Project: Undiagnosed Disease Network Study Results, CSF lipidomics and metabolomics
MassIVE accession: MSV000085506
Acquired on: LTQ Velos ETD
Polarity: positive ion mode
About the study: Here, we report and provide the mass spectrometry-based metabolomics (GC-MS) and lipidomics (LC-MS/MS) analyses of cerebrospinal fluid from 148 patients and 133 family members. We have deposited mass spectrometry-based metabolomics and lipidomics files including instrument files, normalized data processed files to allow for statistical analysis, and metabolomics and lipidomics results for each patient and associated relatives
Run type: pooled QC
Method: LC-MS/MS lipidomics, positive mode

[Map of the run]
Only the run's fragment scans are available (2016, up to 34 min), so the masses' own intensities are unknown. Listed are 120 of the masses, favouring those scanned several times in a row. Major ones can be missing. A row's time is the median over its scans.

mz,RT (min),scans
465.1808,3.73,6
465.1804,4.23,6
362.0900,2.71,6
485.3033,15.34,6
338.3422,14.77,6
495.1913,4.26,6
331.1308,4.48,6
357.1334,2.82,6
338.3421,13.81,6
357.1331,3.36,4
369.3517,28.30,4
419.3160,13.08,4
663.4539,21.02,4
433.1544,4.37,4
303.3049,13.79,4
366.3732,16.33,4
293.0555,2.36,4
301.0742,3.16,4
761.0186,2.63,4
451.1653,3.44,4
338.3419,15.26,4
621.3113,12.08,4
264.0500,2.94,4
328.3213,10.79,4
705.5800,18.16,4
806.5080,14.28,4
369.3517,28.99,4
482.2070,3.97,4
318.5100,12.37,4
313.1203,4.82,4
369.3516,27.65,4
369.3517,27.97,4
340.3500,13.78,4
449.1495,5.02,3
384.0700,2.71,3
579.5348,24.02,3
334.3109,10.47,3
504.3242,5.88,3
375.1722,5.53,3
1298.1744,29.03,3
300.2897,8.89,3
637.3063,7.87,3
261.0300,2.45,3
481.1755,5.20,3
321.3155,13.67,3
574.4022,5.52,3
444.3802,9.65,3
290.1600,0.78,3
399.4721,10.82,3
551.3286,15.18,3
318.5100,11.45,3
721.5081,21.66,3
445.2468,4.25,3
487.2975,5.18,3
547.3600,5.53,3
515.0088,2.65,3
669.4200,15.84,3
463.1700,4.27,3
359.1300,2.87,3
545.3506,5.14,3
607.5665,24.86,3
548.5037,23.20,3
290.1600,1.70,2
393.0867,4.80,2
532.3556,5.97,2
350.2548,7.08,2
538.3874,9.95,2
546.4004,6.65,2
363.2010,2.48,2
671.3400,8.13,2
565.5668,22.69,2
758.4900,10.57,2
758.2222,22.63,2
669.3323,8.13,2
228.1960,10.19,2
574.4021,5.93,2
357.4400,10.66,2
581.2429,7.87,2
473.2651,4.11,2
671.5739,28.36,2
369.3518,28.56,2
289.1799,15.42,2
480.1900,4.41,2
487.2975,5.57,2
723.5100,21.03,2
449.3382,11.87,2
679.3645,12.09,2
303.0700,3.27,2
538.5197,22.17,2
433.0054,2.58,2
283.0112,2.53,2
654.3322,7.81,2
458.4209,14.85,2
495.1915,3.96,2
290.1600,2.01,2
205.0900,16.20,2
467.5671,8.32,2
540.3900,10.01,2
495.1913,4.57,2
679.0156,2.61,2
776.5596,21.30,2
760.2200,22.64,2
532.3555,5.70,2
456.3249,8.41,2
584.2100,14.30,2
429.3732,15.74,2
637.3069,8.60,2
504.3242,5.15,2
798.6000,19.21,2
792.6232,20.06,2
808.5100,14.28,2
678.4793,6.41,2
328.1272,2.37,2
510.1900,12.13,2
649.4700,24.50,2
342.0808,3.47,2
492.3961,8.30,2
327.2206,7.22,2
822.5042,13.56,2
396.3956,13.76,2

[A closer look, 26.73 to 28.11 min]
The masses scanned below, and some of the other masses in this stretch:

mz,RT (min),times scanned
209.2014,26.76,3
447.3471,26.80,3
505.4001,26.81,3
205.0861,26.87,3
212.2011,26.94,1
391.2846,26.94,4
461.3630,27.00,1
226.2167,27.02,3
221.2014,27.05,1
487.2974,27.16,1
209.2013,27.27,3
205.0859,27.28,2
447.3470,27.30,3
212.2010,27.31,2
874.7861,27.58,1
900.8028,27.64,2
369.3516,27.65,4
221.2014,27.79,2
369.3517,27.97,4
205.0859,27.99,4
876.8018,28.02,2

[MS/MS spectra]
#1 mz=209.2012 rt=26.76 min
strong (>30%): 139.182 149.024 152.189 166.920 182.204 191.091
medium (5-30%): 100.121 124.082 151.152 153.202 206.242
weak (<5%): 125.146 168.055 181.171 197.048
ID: Tentative composition C13H25N2+. A better scan would help confirm this. Some main peaks are unassigned, so the spectrum may be mixed.

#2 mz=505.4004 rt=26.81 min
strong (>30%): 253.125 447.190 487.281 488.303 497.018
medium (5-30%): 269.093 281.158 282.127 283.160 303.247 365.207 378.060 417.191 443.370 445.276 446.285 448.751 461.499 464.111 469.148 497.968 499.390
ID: Tentative composition C30H53N2O4+. A better scan would help confirm this.

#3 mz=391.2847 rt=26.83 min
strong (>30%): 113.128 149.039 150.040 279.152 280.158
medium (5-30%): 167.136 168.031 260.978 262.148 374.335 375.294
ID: Tentative composition C24H39O4+. Some main peaks are unassigned, so the spectrum may be mixed.

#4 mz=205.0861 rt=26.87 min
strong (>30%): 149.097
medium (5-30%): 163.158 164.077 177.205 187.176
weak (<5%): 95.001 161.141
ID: Tentative composition C12H13O3+.
Assigned peaks:
149.097 C10H13O+ (C2O2 lost)
Chance of each structure for C12H12O3 [M+H]+:
4-ethyl-7-methoxycoumarin, CCc1cc(=O)oc2cc(OC)ccc12 42%
other 58%

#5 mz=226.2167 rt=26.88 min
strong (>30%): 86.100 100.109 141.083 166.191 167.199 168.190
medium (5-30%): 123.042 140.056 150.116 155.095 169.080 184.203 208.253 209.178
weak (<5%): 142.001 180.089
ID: Tentative composition C14H28NO+. A better scan would help confirm this. Some main peaks are unassigned, so the spectrum may be mixed.

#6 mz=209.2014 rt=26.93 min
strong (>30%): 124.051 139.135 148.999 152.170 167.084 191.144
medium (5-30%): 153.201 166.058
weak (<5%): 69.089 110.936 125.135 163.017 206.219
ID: Tentative composition C13H25N2+. A better scan would help confirm this.

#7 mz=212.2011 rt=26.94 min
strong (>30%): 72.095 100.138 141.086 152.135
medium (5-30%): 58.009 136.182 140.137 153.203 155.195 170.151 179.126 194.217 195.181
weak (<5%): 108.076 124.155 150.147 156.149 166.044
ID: Tentative composition C13H26NO+. Some main peaks are unassigned, so the spectrum may be mixed.

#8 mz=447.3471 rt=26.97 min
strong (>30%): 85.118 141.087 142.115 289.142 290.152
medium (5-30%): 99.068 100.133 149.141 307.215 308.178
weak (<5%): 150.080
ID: Tentative composition C28H47O4+. Some main peaks are unassigned, so the spectrum may be mixed.

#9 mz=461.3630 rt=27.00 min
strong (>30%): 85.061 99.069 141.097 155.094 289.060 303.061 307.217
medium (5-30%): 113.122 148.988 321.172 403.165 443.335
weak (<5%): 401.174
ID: Tentative composition C29H49O4+. Another ion of the same compound would help confirm this. Some main peaks are unassigned, so the spectrum may be mixed.

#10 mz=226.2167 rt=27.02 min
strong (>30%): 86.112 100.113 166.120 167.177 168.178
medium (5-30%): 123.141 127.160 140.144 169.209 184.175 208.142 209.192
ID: Tentative composition C14H28NO+. A better scan would help confirm this.

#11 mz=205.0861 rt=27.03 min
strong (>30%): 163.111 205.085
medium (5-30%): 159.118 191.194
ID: Tentative composition C12H13O3+. A better scan would help confirm this.

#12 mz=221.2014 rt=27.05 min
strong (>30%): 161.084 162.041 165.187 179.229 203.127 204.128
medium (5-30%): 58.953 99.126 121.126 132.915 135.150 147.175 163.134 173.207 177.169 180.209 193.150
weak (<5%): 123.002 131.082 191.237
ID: Unassigned.

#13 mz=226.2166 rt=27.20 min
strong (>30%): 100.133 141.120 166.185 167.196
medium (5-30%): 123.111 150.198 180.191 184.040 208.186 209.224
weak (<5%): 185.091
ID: Tentative composition C14H28NO+. A better scan would help confirm this. Some main peaks are unassigned, so the spectrum may be mixed.

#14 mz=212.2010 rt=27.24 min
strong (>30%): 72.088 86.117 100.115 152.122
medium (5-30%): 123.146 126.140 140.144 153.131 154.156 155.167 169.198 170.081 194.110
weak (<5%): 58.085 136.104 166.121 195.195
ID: Tentative composition C13H26NO+. Some main peaks are unassigned, so the spectrum may be mixed.

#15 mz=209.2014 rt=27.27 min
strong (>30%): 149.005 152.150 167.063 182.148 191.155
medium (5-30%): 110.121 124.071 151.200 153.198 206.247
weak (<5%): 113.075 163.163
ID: Tentative composition C13H25N2+. A better scan would help confirm this. Some main peaks are unassigned, so the spectrum may be mixed.

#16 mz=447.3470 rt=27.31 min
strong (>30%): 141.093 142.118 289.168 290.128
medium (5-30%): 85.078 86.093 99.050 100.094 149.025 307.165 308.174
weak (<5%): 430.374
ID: Tentative composition C28H47O4+. A better scan would help confirm this. Some main peaks are unassigned, so the spectrum may be mixed.

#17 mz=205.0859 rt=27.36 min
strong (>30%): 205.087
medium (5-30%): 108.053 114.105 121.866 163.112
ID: Composition C12H13O3+; not identified further. A better scan would help confirm this.

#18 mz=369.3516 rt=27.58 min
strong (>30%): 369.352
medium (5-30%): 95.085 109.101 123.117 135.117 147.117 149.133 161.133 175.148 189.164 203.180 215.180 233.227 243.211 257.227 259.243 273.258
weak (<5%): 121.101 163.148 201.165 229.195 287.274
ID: Composition C27H45+; not identified further. Class: Steroids and steroid derivatives.
Assigned peaks:
95.085 C7H11+
109.101 C8H13+
121.101 C9H13+
123.117 C9H15+
135.117 C10H15+
147.117 C11H15+
149.133 C11H17+
161.133 C12H17+
163.148 C12H19+
175.148 C13H19+ (C14H26 lost)
189.164 C14H21+ (C13H24 lost)
201.165 C15H21+ (C12H24 lost)
203.180 C15H23+ (C12H22 lost)
215.180 C16H23+ (C11H22 lost)
229.195 C17H25+ (C10H20 lost)
233.227 C17H29+ (C10H16 lost)
243.211 C18H27+ (C9H18 lost)
257.227 C19H29+ (C8H16 lost)
259.243 C19H31+ (C8H14 lost)
273.258 C20H33+ (C7H12 lost)
287.274 C21H35+ (C6H10 lost)
369.352 C27H45+ (precursor)

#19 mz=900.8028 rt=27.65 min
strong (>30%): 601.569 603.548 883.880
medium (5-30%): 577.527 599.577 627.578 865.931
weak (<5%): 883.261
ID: Tentative composition C57H106NO6+.

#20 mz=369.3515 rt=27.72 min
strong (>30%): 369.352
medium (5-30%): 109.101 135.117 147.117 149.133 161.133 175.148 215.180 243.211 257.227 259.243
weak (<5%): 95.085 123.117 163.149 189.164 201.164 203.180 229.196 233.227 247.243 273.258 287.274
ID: Composition C27H45+; not identified further. Class: Steroids and steroid derivatives.
Assigned peaks:
95.085 C7H11+
109.101 C8H13+
123.117 C9H15+
135.117 C10H15+
147.117 C11H15+
149.133 C11H17+
161.133 C12H17+
163.149 C12H19+
175.148 C13H19+ (C14H26 lost)
189.164 C14H21+ (C13H24 lost)
201.164 C15H21+ (C12H24 lost)
203.180 C15H23+ (C12H22 lost)
215.180 C16H23+ (C11H22 lost)
229.196 C17H25+ (C10H20 lost)
233.227 C17H29+ (C10H16 lost)
243.211 C18H27+ (C9H18 lost)
247.243 C18H31+ (C9H14 lost)
257.227 C19H29+ (C8H16 lost)
259.243 C19H31+ (C8H14 lost)
273.258 C20H33+ (C7H12 lost)
287.274 C21H35+ (C6H10 lost)
369.352 C27H45+ (precursor)

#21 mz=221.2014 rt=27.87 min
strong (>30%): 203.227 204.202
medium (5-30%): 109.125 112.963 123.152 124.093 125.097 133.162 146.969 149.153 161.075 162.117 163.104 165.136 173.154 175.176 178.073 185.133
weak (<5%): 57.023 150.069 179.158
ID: Unassigned.

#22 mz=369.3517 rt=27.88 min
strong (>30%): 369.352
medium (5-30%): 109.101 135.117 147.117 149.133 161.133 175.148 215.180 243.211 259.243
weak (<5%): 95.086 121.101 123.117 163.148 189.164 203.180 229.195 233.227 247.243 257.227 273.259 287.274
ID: Composition C27H45+; not identified further.
Assigned peaks:
95.086 C7H11+
109.101 C8H13+
121.101 C9H13+
123.117 C9H15+
135.117 C10H15+
147.117 C11H15+
149.133 C11H17+
161.133 C12H17+
163.148 C12H19+
175.148 C13H19+ (C14H26 lost)
189.164 C14H21+ (C13H24 lost)
203.180 C15H23+ (C12H22 lost)
215.180 C16H23+ (C11H22 lost)
229.195 C17H25+ (C10H20 lost)
233.227 C17H29+ (C10H16 lost)
243.211 C18H27+ (C9H18 lost)
247.243 C18H31+ (C9H14 lost)
257.227 C19H29+ (C8H16 lost)
259.243 C19H31+ (C8H14 lost)
273.259 C20H33+ (C7H12 lost)
287.274 C21H35+ (C6H10 lost)
369.352 C27H45+ (precursor)

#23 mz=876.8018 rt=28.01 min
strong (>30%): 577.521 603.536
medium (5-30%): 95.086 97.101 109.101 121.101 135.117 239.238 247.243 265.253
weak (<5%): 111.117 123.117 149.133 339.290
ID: Lipid: TG 52:2 (C55H102O6, [M+NH4]+).
Assigned peaks:
95.086 C7H11+
97.101 C7H13+
109.101 C8H13+
121.101 C9H13+
123.117 C9H15+
135.117 C10H15+
149.133 C11H17+
239.238 C16H31O+
247.243 C18H31+
265.253 C18H33O+
577.521 C37H69O4+
603.536 C39H71O4+

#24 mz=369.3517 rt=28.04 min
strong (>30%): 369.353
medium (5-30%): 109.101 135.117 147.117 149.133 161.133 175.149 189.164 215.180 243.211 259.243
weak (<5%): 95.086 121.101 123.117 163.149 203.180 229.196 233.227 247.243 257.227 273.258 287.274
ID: Composition C27H45+; not identified further.
Assigned peaks:
95.086 C7H11+
109.101 C8H13+
121.101 C9H13+
123.117 C9H15+
135.117 C10H15+
147.117 C11H15+
149.133 C11H17+
161.133 C12H17+
163.149 C12H19+
175.149 C13H19+ (C14H26 lost)
189.164 C14H21+ (C13H24 lost)
203.180 C15H23+ (C12H22 lost)
215.180 C16H23+ (C11H22 lost)
229.196 C17H25+ (C10H20 lost)
233.227 C17H29+ (C10H16 lost)
243.211 C18H27+ (C9H18 lost)
247.243 C18H31+ (C9H14 lost)
257.227 C19H29+ (C8H16 lost)
259.243 C19H31+ (C8H14 lost)
273.258 C20H33+ (C7H12 lost)
287.274 C21H35+ (C6H10 lost)
369.353 C27H45+ (precursor)

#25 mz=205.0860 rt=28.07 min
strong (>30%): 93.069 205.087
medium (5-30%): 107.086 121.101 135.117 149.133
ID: Composition C12H13O3+; not identified further.
Assigned peaks:
93.069 C7H9+ (C5H4O3 lost)
107.086 C8H11+ (C4H2O3 lost)
121.101 C9H13+ (C3O3 lost)
205.087 C12H13O3+ (precursor)

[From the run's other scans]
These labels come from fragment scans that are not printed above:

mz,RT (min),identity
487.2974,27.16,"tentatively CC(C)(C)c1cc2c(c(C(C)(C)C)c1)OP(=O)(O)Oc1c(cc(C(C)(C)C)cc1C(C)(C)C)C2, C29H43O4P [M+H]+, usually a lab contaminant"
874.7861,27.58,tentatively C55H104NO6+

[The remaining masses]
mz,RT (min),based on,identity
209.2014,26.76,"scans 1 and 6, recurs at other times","tentatively C13H25N2+ (the spectrum may be mixed) (perhaps background, or a peak's tail)"
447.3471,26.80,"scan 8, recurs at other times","tentatively C28H47O4+ (the spectrum may be mixed) (perhaps background, or a peak's tail)"
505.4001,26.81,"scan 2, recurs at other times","tentatively C30H53N2O4+ (perhaps background, or a peak's tail)"
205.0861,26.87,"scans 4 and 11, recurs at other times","tentatively C12H13O3+ (perhaps background, or a peak's tail)"
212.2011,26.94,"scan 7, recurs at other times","tentatively C13H26NO+ (the spectrum may be mixed) (perhaps background, or a peak's tail)"
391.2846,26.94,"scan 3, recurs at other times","tentatively C24H39O4+ (the spectrum may be mixed) (perhaps background, or a peak's tail)"
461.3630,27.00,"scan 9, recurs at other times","tentatively C29H49O4+ (the spectrum may be mixed) (perhaps background, or a peak's tail)"
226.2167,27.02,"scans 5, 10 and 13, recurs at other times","tentatively C14H28NO+ (the spectrum may be mixed) (perhaps background, or a peak's tail)"
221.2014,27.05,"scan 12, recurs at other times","not assigned (perhaps background, or a peak's tail)"
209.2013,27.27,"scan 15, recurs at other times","tentatively C13H25N2+ (the spectrum may be mixed) (perhaps background, or a peak's tail)"
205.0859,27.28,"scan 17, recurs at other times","probably C12H13O3+ (perhaps background, or a peak's tail)"
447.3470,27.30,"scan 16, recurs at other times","tentatively C28H47O4+ (the spectrum may be mixed) (perhaps background, or a peak's tail)"
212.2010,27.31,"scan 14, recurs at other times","tentatively C13H26NO+ (the spectrum may be mixed) (perhaps background, or a peak's tail)"
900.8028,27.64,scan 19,tentatively C57H106NO6+
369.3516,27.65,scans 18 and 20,C27H45+
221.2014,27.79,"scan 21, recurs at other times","not assigned (perhaps background, or a peak's tail)"
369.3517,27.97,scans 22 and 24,C27H45+
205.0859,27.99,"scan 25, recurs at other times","C12H13O3+ (perhaps background, or a peak's tail)"
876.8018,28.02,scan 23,"TG 52:2, C55H102O6 [M+NH4]+"